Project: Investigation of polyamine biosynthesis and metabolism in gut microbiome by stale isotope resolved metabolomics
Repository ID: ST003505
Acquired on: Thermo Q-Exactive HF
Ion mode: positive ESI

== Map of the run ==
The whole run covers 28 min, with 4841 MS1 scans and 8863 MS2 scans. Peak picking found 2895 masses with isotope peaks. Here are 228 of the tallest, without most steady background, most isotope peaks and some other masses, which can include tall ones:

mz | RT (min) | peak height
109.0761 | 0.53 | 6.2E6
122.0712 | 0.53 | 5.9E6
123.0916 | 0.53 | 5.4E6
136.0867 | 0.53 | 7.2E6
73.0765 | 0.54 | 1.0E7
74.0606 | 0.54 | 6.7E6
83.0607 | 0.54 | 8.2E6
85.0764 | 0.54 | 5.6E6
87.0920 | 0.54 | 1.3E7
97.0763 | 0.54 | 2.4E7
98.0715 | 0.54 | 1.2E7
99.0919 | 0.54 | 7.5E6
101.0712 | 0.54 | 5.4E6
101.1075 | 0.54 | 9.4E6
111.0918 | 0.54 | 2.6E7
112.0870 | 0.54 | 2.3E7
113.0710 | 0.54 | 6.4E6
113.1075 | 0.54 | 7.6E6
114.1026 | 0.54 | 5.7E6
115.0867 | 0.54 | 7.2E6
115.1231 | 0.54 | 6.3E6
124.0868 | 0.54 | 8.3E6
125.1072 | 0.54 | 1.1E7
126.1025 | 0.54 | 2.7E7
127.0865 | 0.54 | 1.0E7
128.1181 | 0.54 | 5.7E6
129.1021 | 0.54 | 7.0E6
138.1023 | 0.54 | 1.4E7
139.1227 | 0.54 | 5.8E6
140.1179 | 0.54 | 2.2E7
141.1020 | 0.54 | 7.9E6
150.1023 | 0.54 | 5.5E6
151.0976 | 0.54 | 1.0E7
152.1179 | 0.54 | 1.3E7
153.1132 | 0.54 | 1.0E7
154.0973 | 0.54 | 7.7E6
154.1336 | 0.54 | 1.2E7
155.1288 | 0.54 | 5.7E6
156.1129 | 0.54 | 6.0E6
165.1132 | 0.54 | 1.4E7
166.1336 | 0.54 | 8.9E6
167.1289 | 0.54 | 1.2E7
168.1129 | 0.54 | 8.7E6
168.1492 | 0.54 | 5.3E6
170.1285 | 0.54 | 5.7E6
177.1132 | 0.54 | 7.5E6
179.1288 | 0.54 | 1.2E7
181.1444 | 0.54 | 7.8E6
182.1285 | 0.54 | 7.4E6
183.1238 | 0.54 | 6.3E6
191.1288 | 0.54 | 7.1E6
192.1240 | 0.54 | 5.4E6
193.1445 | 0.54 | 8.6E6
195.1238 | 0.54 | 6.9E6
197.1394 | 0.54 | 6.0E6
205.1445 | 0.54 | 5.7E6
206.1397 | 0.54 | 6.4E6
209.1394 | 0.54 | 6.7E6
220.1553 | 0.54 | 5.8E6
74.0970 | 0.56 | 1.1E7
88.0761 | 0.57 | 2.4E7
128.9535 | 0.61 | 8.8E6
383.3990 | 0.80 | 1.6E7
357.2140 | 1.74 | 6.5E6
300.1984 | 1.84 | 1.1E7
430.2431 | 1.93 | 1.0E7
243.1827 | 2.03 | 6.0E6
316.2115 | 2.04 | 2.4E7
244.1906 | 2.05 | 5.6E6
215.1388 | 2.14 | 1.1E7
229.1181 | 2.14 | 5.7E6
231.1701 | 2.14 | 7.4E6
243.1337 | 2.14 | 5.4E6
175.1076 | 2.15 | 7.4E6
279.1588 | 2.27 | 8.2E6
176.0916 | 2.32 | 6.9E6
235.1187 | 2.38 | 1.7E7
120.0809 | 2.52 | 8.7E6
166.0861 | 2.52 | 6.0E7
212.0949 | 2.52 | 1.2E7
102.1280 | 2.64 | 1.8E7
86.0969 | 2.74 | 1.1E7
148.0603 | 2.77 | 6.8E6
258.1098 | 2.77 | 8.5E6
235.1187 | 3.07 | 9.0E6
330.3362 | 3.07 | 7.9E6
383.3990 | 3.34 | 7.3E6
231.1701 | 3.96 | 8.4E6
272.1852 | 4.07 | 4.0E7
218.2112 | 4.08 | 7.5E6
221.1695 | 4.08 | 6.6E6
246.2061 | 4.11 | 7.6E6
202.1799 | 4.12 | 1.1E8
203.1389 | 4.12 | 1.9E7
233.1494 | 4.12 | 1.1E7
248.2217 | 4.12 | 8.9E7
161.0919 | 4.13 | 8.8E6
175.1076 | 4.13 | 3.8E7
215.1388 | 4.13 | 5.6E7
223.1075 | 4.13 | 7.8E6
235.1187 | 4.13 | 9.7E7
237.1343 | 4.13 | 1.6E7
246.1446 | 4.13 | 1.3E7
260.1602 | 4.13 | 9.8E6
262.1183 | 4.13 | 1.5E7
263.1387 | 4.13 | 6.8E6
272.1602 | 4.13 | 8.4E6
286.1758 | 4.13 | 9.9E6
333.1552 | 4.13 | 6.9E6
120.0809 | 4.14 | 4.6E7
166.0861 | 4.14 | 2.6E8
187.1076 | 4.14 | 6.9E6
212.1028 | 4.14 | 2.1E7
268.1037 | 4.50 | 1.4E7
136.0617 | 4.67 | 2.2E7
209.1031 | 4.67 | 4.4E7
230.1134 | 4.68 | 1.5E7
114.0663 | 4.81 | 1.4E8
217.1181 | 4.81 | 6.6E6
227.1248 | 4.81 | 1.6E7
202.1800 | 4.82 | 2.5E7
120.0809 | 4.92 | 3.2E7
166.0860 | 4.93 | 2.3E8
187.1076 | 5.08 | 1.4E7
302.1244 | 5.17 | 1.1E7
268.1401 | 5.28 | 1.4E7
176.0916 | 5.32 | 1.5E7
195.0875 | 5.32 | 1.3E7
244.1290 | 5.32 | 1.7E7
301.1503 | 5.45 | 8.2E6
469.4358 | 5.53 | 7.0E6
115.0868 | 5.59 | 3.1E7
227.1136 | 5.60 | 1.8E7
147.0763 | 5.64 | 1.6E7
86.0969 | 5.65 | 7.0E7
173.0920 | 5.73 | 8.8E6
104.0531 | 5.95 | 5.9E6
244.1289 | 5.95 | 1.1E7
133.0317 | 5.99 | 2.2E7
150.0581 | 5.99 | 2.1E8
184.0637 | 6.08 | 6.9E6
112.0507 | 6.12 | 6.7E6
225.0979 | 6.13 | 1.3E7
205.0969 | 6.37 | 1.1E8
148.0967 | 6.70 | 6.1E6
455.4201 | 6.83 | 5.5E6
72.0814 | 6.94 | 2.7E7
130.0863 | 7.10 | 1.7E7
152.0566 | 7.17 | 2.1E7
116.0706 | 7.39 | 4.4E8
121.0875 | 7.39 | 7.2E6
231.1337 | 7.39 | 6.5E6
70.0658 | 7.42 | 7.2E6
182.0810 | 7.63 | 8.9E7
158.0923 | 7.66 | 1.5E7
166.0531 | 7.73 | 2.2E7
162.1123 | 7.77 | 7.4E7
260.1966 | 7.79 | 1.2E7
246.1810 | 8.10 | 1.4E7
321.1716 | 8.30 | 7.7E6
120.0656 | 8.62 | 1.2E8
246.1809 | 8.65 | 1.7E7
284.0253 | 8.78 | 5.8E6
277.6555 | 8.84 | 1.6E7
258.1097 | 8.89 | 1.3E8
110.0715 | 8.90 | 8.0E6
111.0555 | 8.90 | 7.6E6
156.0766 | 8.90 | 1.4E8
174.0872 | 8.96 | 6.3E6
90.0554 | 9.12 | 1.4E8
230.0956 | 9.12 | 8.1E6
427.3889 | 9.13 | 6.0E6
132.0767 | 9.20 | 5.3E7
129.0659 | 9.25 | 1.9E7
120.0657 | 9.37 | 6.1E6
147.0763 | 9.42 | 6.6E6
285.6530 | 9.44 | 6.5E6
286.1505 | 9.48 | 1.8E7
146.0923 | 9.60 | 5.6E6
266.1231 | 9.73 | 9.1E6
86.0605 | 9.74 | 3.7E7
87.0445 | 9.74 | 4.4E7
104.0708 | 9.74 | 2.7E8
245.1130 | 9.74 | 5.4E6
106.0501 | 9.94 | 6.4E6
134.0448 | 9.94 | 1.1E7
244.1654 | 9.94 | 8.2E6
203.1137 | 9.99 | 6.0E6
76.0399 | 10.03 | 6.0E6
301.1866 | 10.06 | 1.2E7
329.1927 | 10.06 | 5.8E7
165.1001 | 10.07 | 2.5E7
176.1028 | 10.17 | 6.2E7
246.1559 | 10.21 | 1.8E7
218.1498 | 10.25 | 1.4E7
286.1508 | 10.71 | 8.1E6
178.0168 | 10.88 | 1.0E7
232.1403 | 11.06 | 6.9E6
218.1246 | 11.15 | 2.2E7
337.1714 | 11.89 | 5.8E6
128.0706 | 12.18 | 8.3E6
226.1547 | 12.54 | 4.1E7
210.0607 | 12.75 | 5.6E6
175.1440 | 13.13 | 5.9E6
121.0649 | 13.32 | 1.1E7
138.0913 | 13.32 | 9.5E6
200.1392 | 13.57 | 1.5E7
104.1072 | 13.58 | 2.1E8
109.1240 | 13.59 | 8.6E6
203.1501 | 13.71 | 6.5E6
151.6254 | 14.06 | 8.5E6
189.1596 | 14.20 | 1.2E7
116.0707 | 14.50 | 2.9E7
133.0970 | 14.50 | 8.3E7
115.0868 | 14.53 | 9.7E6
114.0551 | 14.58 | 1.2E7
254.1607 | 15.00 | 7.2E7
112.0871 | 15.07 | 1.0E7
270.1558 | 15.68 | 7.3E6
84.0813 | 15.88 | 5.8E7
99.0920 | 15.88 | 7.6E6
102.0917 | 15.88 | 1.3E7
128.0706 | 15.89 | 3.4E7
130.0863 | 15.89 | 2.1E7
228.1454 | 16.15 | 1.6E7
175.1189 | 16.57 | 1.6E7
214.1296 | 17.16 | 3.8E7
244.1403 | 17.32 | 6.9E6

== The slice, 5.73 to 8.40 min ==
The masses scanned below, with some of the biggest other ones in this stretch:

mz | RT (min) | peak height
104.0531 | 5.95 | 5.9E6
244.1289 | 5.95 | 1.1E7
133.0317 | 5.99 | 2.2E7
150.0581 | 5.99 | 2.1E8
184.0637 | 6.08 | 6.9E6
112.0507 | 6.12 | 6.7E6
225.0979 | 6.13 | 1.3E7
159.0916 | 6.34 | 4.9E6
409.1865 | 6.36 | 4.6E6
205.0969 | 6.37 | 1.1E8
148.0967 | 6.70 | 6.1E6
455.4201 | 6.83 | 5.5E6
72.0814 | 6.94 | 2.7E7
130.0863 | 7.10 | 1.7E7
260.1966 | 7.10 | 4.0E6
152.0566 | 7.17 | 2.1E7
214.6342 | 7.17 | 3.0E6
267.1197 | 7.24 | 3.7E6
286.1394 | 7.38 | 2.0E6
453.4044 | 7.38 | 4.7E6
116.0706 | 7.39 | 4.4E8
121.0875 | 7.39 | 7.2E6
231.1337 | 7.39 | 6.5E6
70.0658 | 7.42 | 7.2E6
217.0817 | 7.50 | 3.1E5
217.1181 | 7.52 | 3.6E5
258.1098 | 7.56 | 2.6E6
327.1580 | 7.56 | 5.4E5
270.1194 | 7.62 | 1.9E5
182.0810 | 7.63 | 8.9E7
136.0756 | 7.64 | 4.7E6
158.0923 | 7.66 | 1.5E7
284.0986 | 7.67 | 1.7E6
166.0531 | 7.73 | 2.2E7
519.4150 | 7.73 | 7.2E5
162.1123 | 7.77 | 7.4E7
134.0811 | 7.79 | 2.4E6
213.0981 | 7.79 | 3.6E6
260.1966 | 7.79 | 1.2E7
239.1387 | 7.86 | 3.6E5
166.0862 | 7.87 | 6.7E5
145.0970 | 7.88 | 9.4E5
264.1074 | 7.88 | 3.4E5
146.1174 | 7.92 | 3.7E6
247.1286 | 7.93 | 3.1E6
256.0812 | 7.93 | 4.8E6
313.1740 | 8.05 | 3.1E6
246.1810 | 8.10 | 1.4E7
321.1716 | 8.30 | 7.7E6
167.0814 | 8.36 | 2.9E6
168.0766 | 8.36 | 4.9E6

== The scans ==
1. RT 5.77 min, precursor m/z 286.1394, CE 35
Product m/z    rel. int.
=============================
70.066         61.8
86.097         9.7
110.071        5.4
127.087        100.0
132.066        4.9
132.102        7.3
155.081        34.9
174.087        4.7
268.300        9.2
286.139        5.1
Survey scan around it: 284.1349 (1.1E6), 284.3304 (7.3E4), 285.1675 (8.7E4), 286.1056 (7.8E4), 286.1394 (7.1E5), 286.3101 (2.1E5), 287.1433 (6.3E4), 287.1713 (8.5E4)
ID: Tentatively Glycyl-prolyl-hydroxyproline, NCC(=O)N1CCCC1C(=O)N1CC(O)CC1C(=O)O or a related isomer (C12H19N3O5, [M+H]+). Likely class: Carboxylic acids and derivatives.
Peak assignments: 70.066 = C4H8N+; 86.097 = C5H12N+; 110.071 = C5H8N3+; 127.087 = C6H11N2O+; 132.066 = C5H10NO3+; 132.102 = C6H14NO2+; 155.081 = C7H11N2O2+; 174.087 = C6H12N3O3+; 286.139 = C12H20N3O5+ precursor

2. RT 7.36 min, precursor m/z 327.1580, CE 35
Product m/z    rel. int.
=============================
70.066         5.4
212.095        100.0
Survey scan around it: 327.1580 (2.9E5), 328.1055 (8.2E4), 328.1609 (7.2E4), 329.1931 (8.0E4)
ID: Small ions: 70.066 C4H8N+. Tentative formulas, best first: C12H27N2O6S+ 0.12. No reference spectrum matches.

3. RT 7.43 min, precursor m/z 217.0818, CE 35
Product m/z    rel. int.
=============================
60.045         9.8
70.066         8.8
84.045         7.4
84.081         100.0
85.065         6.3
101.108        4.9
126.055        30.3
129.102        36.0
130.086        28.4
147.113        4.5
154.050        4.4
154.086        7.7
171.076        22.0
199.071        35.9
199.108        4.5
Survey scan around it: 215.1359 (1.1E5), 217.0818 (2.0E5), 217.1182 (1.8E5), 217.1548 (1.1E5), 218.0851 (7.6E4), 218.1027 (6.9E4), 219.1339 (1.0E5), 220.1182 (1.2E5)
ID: Losses from the precursor: H2O to 199.071. Small ions: 171.076 C7H11N2O3+, 154.086 C8H12NO2+, 130.086 C6H12NO2+, 129.102 C6H13N2O+, 126.055 C6H8NO2+, 85.065 C5H9O+, 84.081 C5H10N+, 84.045 C4H6NO+, 70.066 C4H8N+. Formula: undetermined. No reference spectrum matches. The spectrum may be mixed.

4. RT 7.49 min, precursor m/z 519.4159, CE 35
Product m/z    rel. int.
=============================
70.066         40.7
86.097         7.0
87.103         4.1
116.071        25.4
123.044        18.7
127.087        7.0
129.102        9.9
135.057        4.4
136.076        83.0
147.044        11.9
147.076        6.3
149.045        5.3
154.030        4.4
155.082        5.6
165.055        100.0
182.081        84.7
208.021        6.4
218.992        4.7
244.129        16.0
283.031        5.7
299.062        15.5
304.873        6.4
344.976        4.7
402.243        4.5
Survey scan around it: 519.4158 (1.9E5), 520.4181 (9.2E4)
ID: Likely formula C31H51NO4 ([M+NH4]+, ion C31H55N2O4+).
Peak assignments: 70.066 = C4H8N+; 86.097 = C5H12N+; 116.071 = C5H10NO2+; 123.044 = C7H7O2+; 127.087 = C6H11N2O+; 129.102 = C6H13N2O+; 136.076 = C8H10NO+; 147.044 = C9H7O2+; 147.076 = C5H11N2O3+; 155.082 = C7H11N2O2+; 165.055 = C9H9O3+; 182.081 = C9H12NO3+

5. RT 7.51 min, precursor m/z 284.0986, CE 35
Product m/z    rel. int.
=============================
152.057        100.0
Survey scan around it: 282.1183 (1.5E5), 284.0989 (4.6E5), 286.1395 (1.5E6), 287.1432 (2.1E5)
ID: Tentatively Guanosine, Nc1nc2c(ncn2C2OC(CO)C(O)C2O)c(=O)[nH]1 or a related isomer (C10H13N5O5, [M+H]+). Likely class: Purine nucleosides.
Peak assignments: 152.057 = C5H6N5O+
Chance of each structure for C10H13N5O5 [M+H]+: Guanosine, Nc1nc2c(ncn2C2OC(CO)C(O)C2O)c(=O)[nH]1 (0.23); Nc1c2ncn(C3OC(CO)C(O)C3O)c2nc[n+]1[O-] (0.05); Crotonoside, Nc1nc(O)nc2c1ncn2C1OC(CO)C(O)C1O (0.03); something else (0.69)

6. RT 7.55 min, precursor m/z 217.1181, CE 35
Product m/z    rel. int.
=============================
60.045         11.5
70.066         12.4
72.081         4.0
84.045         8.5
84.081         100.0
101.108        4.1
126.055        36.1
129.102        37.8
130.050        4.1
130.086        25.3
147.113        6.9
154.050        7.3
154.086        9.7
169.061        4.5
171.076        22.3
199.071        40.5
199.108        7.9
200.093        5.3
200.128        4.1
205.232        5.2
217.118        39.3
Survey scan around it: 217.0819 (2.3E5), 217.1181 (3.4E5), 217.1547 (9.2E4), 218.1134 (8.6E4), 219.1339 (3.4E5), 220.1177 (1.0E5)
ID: Likely formula C9H16N2O4 ([M+H]+, ion C9H17N2O4+). Likely class: Carboxylic acids and derivatives.
Peak assignments: 60.045 = C2H6NO+; 70.066 = C4H8N+; 72.081 = C4H10N+; 84.045 = C4H6NO+; 84.081 = C5H10N+; 101.108 = C5H13N2+; 126.055 = C6H8NO2+ (loss of C3H9NO2); 129.102 = C6H13N2O+ (loss of C3H4O3); 130.050 = C5H8NO3+ (loss of C4H9NO); 130.086 = C6H12NO2+ (loss of C3H5NO2); 147.113 = C6H15N2O2+ (loss of C3H2O2); 154.050 = C7H8NO3+; 154.086 = C8H12NO2+ (loss of CH5NO2); 169.061 = C7H9N2O3+; 171.076 = C7H11N2O3+ (loss of C2H6O); 199.108 = C9H15N2O3+ (loss of H2O); 200.093 = C9H14NO4+ (loss of NH3); 217.118 = C9H17N2O4+ precursor

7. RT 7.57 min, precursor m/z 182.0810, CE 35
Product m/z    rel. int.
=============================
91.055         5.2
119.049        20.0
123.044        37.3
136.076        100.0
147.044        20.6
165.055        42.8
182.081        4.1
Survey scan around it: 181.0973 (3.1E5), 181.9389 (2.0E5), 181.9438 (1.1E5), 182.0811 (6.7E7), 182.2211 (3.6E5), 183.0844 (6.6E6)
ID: Putatively Tyrosine (C9H11NO3, [M+H]+): NC(Cc1ccc(O)cc1)C(=O)O. Compound class: Organic acids and derivatives / Carboxylic acids and derivatives.
Peak assignments: 91.055 = C7H7+ (loss of C2H5NO3); 119.049 = C8H7O+ (loss of CH5NO2); 123.044 = C7H7O2+ (loss of C2H5NO); 136.076 = C8H10NO+ (loss of CH2O2); 147.044 = C9H7O2+ (loss of H2O + NH3); 165.055 = C9H9O3+ (loss of NH3); 182.081 = C9H12NO3+ precursor

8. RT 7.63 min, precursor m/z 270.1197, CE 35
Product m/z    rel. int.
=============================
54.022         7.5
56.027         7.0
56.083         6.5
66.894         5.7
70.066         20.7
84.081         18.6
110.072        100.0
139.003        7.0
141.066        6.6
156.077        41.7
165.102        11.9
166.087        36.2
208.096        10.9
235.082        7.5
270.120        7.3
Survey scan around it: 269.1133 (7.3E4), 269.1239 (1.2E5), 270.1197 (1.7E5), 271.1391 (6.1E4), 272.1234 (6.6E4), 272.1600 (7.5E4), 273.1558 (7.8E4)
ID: Tentative formulas, best first: C10H16N5O4+ 0.65. If right, neutral C10H15N5O4, [M+H]+. Under C10H16N5O4+: fragments: 235.082 C10H11N4O3+, 165.102 C9H13N2O+, 156.077 C6H10N3O2+, 141.066 C6H9N2O2+, 110.072 C5H8N3+, 84.081 C5H10N+, 70.066 C4H8N+. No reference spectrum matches.

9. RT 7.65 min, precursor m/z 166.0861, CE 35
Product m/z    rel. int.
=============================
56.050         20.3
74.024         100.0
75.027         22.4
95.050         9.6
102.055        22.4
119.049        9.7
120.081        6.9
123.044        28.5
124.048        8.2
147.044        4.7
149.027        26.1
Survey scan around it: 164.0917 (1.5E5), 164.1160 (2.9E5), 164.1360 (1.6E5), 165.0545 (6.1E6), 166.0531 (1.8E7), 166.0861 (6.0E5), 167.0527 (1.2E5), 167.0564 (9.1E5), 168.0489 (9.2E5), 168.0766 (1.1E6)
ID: Ion formula C9H12NO2+; adduct and structure open. May be an in-source fragment.
Peak assignments: 56.050 = C3H6N+; 74.024 = C2H4NO2+ (loss of C7H8); 95.050 = C6H7O+ (loss of C3H5NO); 102.055 = C4H8NO2+ (loss of C5H4); 119.049 = C8H7O+ (loss of CH5NO); 120.081 = C8H10N+ (loss of CH2O2); 123.044 = C7H7O2+ (loss of C2H5N)

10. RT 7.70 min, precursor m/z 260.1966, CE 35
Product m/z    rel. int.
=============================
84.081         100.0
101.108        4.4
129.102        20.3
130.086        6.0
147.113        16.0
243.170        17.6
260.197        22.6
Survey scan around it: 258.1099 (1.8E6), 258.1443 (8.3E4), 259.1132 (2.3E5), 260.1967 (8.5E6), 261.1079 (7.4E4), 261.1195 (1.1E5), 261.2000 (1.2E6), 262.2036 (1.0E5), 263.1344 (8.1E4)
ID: [M+H]+ of H-Lys-Leu-OH (C12H25N3O3); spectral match. O=C(O)C(CC(C)C)NC(=O)C(N)CCCCN A positional isomer or stereoisomer could give the same spectrum. (Carboxylic acids and derivatives).
Peak assignments: 84.081 = C5H10N+; 101.108 = C5H13N2+; 129.102 = C6H13N2O+; 130.086 = C6H12NO2+; 147.113 = C6H15N2O2+; 243.170 = C12H23N2O3+ (loss of NH3); 260.197 = C12H26N3O3+ precursor

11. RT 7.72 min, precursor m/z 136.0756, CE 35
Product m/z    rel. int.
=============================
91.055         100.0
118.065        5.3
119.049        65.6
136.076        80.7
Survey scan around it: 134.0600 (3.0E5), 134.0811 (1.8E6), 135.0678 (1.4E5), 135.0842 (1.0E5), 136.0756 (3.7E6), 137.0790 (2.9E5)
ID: Elutes with scan 7, whose fragments include this mass, so it may be a piece broken off in the ion source. Going by this scan only: Ion formula C8H10NO+; adduct and structure open. May be an in-source fragment.
Peak assignments: 91.055 = C7H7+ (loss of CH3NO); 118.065 = C8H8N+ (loss of H2O); 119.049 = C8H7O+ (loss of NH3); 136.076 = C8H10NO+ precursor

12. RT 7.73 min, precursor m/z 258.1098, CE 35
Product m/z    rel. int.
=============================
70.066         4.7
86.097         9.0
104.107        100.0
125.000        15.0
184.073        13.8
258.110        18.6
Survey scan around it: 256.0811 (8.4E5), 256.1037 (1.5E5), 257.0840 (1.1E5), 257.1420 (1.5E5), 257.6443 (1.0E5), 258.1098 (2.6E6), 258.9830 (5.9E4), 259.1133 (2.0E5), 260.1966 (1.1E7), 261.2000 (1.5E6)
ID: Putatively Glycero-3-phosphocholine (C8H21NO6P, [M]+): C[N+](C)(C)CCOP(=O)(O)OCC(O)CO. Class: Lipids and lipid-like molecules / Glycerophospholipids.
Peak assignments: 86.097 = C5H12N+; 104.107 = C5H14NO+; 125.000 = C2H6O4P+; 184.073 = C5H15NO4P+ (loss of C3H6O2); 258.110 = C8H21NO6P+ precursor

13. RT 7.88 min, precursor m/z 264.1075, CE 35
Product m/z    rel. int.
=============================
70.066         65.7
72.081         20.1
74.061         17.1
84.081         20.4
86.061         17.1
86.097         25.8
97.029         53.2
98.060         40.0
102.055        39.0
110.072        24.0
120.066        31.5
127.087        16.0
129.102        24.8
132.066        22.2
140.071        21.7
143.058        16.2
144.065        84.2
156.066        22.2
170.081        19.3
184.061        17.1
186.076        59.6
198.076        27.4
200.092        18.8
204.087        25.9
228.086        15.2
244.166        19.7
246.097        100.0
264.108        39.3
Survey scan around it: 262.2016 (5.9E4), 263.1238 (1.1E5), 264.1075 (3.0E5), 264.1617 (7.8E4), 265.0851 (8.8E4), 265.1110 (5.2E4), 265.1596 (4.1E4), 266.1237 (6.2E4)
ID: Ion formula C10H18NO7+; adduct and structure open.
Peak assignments: 70.066 = C4H8N+; 72.081 = C4H10N+; 74.061 = C3H8NO+; 84.081 = C5H10N+; 86.061 = C4H8NO+; 86.097 = C5H12N+; 97.029 = C5H5O2+; 98.060 = C5H8NO+; 102.055 = C4H8NO2+; 120.066 = C4H10NO3+; 132.066 = C5H10NO3+; 140.071 = C7H10NO2+; 144.065 = C6H10NO3+; 156.066 = C7H10NO3+; 170.081 = C8H12NO3+ (loss of C2H6O4); 184.061 = C8H10NO4+; 186.076 = C8H12NO4+ (loss of C2H6O3); 198.076 = C9H12NO4+; 200.092 = C9H14NO4+ (loss of CH2O2 + H2O); 204.087 = C8H14NO5+ (loss of C2H4O2); 246.097 = C10H16NO6+ (loss of H2O); 264.108 = C10H18NO7+ precursor

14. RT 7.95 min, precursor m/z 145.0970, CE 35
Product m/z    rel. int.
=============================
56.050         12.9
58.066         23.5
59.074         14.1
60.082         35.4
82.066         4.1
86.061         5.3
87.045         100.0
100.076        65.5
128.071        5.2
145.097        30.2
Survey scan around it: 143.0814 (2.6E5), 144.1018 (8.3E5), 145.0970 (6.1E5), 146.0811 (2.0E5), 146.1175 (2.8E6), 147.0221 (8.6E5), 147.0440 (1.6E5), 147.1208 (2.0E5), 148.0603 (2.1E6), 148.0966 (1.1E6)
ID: Ion formula C6H13N2O2+; adduct and structure open.
Peak assignments: 56.050 = C3H6N+ (loss of C3H7NO2); 58.066 = C3H8N+ (loss of C3H5NO2); 60.082 = C3H10N+ (loss of C3H3NO2); 82.066 = C5H8N+ (loss of CH5NO2); 86.061 = C4H8NO+ (loss of C2H5NO); 87.045 = C4H7O2+ (loss of C2H6N2); 100.076 = C5H10NO+ (loss of CH3NO); 128.071 = C6H10NO2+ (loss of NH3); 145.097 = C6H13N2O2+ precursor

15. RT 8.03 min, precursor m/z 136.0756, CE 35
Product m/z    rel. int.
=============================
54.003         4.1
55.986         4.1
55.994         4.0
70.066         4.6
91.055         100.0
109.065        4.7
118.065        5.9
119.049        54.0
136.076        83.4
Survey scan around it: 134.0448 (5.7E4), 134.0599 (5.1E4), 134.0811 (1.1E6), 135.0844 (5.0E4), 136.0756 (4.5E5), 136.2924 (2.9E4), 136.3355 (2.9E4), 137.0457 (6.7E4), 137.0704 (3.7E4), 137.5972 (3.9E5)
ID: This mass peaks at the same time as that of scan 7, which has this ion among its fragments, so it may be a piece broken off in the ion source. Going by this scan only: Ion formula C8H10NO+; adduct and structure open. May be an in-source fragment.
Peak assignments: 70.066 = C4H8N+ (loss of C4H2O); 91.055 = C7H7+ (loss of CH3NO); 109.065 = C7H9O+ (loss of HCN); 118.065 = C8H8N+ (loss of H2O); 119.049 = C8H7O+ (loss of NH3); 136.076 = C8H10NO+ precursor

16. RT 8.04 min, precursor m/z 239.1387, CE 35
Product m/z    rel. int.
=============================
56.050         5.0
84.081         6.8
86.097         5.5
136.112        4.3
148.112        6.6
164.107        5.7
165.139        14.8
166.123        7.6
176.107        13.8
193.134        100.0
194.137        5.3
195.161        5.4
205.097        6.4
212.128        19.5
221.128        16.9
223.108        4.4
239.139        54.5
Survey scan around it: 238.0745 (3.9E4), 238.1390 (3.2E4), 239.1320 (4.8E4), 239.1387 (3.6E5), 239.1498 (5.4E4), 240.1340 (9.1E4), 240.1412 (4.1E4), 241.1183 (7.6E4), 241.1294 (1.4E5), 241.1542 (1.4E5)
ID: Ion formula C12H19N2O3+; adduct and structure open. Likely class: Carboxylic acids and derivatives.
Peak assignments: 56.050 = C3H6N+; 84.081 = C5H10N+; 86.097 = C5H12N+; 136.112 = C9H14N+; 148.112 = C10H14N+ (loss of C2H5NO3); 164.107 = C10H14NO+ (loss of C2H5NO2); 165.139 = C10H17N2+ (loss of C2H2O3); 166.123 = C10H16NO+ (loss of C2H3NO2); 176.107 = C11H14NO+ (loss of CH5NO2); 193.134 = C11H17N2O+ (loss of CH2O2); 205.097 = C11H13N2O2+; 212.128 = C11H18NO3+ (loss of HCN); 221.128 = C12H17N2O2+ (loss of H2O); 223.108 = C11H15N2O3+ (loss of CH4); 239.139 = C12H19N2O3+ precursor
Chance of each structure for C12H18N2O3 [M+H]+: O=C(O)C1C2CNCC(C2)C2CCCC(=O)N21 (0.04); 2-amino-6-(2-formyl-5-methylpyrrol-1-yl)hexanoic acid, Cc1ccc(C=O)n1CCCCC(N)C(=O)O (in silico) (0.04); O=C(O)C1CC2(CN1)CC1(CCCC1)NC2=O (0.03); something else (0.89)

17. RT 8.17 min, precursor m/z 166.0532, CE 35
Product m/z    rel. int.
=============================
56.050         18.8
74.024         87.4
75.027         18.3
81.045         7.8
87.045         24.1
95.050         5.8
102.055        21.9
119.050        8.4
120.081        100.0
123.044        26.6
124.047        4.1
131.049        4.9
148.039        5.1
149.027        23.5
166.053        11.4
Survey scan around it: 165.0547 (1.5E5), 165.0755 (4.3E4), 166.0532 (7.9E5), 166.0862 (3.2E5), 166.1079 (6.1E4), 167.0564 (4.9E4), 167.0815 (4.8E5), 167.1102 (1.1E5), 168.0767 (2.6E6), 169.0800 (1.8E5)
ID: [M+H]+ of C5H11NO3S, probably Methionine sulfoxide, C[S+]([O-])CCC(N)C(=O)O. Likely class: Carboxylic acids and derivatives.
Peak assignments: 56.050 = C3H6N+; 74.024 = C2H4NO2+ (loss of C3H8OS); 87.045 = C4H7O2+ (loss of CH5NOS); 102.055 = C4H8NO2+ from *CCC(N)C(=O)O; 149.027 = C5H9O3S+ (loss of NH3); 166.053 = C5H12NO3S+ precursor
Chance of each structure for C5H11NO3S [M+H]+: Methionine sulfoxide, C[S+]([O-])CCC(N)C(=O)O (0.74); something else (0.26)

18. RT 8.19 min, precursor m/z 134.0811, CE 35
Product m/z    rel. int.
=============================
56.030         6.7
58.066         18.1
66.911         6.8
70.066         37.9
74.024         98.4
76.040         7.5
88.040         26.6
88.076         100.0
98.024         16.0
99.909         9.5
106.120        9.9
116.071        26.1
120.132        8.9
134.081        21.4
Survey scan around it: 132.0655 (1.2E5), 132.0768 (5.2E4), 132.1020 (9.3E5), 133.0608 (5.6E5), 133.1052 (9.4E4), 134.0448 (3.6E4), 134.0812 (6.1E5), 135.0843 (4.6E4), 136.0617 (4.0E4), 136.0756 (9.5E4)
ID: Tentatively 2-amino-4-hydroxypentanoic acid, CC(O)CC(N)C(=O)O (C5H11NO3, [M+H]+). Likely class: Carboxylic acids and derivatives.
Peak assignments: 58.066 = C3H8N+ (loss of C2H4O3); 70.066 = C4H8N+ (loss of CH2O2 + H2O); 74.024 = C2H4NO2+ (loss of C3H8O); 76.040 = C2H6NO2+ (loss of C3H6O); 88.040 = C3H6NO2+ (loss of C2H6O); 88.076 = C4H10NO+ (loss of CH2O2); 116.071 = C5H10NO2+ (loss of H2O); 134.081 = C5H12NO3+ precursor
Chance of each structure for C5H11NO3 [M+H]+: 2-amino-4-hydroxypentanoic acid, CC(O)CC(N)C(=O)O (0.60); CCC(O)C(N)C(=O)O (0.04); 2-Amino-4-hydroxy-3-methylbutanoic acid, CC(CO)C(N)C(=O)O (0.03); something else (0.33)

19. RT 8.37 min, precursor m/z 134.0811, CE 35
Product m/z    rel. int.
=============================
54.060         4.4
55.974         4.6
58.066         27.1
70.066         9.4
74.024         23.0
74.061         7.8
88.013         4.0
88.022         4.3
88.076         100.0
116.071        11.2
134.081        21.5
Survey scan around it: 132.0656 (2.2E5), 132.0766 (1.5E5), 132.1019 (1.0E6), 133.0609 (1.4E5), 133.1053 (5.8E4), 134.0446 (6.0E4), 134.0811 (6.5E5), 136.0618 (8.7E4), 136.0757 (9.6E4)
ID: Likely formula C5H11NO3 ([M+H]+, ion C5H12NO3+). Likely class: Carboxylic acids and derivatives.
Peak assignments: 58.066 = C3H8N+ (loss of C2H4O3); 70.066 = C4H8N+ (loss of CH2O2 + H2O); 74.024 = C2H4NO2+ (loss of C3H8O); 74.061 = C3H8NO+ (loss of C2H4O2); 88.076 = C4H10NO+ (loss of CH2O2); 116.071 = C5H10NO2+ (loss of H2O); 134.081 = C5H12NO3+ precursor

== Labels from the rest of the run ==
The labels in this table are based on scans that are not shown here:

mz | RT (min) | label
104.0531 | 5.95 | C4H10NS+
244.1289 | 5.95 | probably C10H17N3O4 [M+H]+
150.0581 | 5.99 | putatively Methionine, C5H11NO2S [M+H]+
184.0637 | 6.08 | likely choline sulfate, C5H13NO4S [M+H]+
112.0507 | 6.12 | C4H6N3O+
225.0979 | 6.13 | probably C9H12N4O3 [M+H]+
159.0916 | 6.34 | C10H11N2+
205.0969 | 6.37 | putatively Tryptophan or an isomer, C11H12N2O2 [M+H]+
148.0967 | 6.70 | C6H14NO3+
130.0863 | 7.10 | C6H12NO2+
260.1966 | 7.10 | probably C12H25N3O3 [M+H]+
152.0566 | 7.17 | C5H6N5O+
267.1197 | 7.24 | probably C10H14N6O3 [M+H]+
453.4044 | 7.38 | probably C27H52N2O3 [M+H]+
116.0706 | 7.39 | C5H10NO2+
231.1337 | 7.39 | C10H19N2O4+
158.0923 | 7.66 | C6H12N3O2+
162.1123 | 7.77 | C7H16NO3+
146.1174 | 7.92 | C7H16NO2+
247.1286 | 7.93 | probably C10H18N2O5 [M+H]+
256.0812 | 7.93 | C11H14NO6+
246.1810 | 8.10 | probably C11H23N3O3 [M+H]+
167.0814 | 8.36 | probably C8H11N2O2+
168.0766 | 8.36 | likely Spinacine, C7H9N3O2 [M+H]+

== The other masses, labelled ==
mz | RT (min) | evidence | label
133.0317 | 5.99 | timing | probably [M+H-NH3]+ of the molecule that gives 150.0581 (putatively Methionine)
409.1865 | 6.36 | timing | probably [2M+H]+ of the molecule that gives 205.0969 (putatively Tryptophan or an isomer)
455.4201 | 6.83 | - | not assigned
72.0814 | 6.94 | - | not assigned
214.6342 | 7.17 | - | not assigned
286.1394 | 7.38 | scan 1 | tentatively Glycyl-prolyl-hydroxyproline or an isomer, C12H19N3O5 [M+H]+
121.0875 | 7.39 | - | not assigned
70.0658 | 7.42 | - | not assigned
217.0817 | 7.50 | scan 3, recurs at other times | not assigned (perhaps background, or a peak's tail)
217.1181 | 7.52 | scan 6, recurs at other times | probably C9H16N2O4 [M+H]+ (perhaps background, or a peak's tail)
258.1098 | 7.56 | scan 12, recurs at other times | putatively Glycero-3-phosphocholine, C8H21NO6P [M]+ (perhaps background, or a peak's tail)
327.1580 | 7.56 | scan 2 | not assigned
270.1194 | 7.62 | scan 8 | not assigned
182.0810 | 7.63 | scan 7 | putatively Tyrosine, C9H11NO3 [M+H]+
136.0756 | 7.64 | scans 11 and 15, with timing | C8H10NO+, probably an in-source fragment of the molecule that gives 182.0810 (putatively Tyrosine)
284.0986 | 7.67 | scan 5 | tentatively Guanosine or an isomer, C10H13N5O5 [M+H]+
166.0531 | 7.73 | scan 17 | likely Methionine sulfoxide, C5H11NO3S [M+H]+
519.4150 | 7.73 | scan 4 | probably C31H51NO4 [M+NH4]+
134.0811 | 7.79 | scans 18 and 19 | tentatively 2-amino-4-hydroxypentanoic acid, C5H11NO3 [M+H]+
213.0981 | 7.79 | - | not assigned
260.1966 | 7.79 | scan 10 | putatively H-Lys-Leu-OH or an isomer, C12H25N3O3 [M+H]+
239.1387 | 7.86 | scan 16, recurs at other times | C12H19N2O3+ (perhaps background, or a peak's tail)
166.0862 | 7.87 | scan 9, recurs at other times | C9H12NO2+ (perhaps background, or a peak's tail)
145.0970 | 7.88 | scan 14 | C6H13N2O2+
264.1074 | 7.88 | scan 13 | C10H18NO7+
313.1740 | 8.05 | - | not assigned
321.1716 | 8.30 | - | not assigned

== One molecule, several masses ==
- At 5.99 min, 2 masses probably come from one molecule, putatively Methionine (C5H11NO2S): 150.0581 [M+H]+ and 133.0317 [M+H-NH3]+.
- At 6.37 min, 2 masses probably come from one molecule, putatively Tryptophan or an isomer (C11H12N2O2): 205.0969 [M+H]+ and 409.1865 [2M+H]+.
- At 7.63 min, 2 masses probably come from one molecule, putatively Tyrosine (C9H11NO3): 182.0810 [M+H]+ and 136.0756 fragment.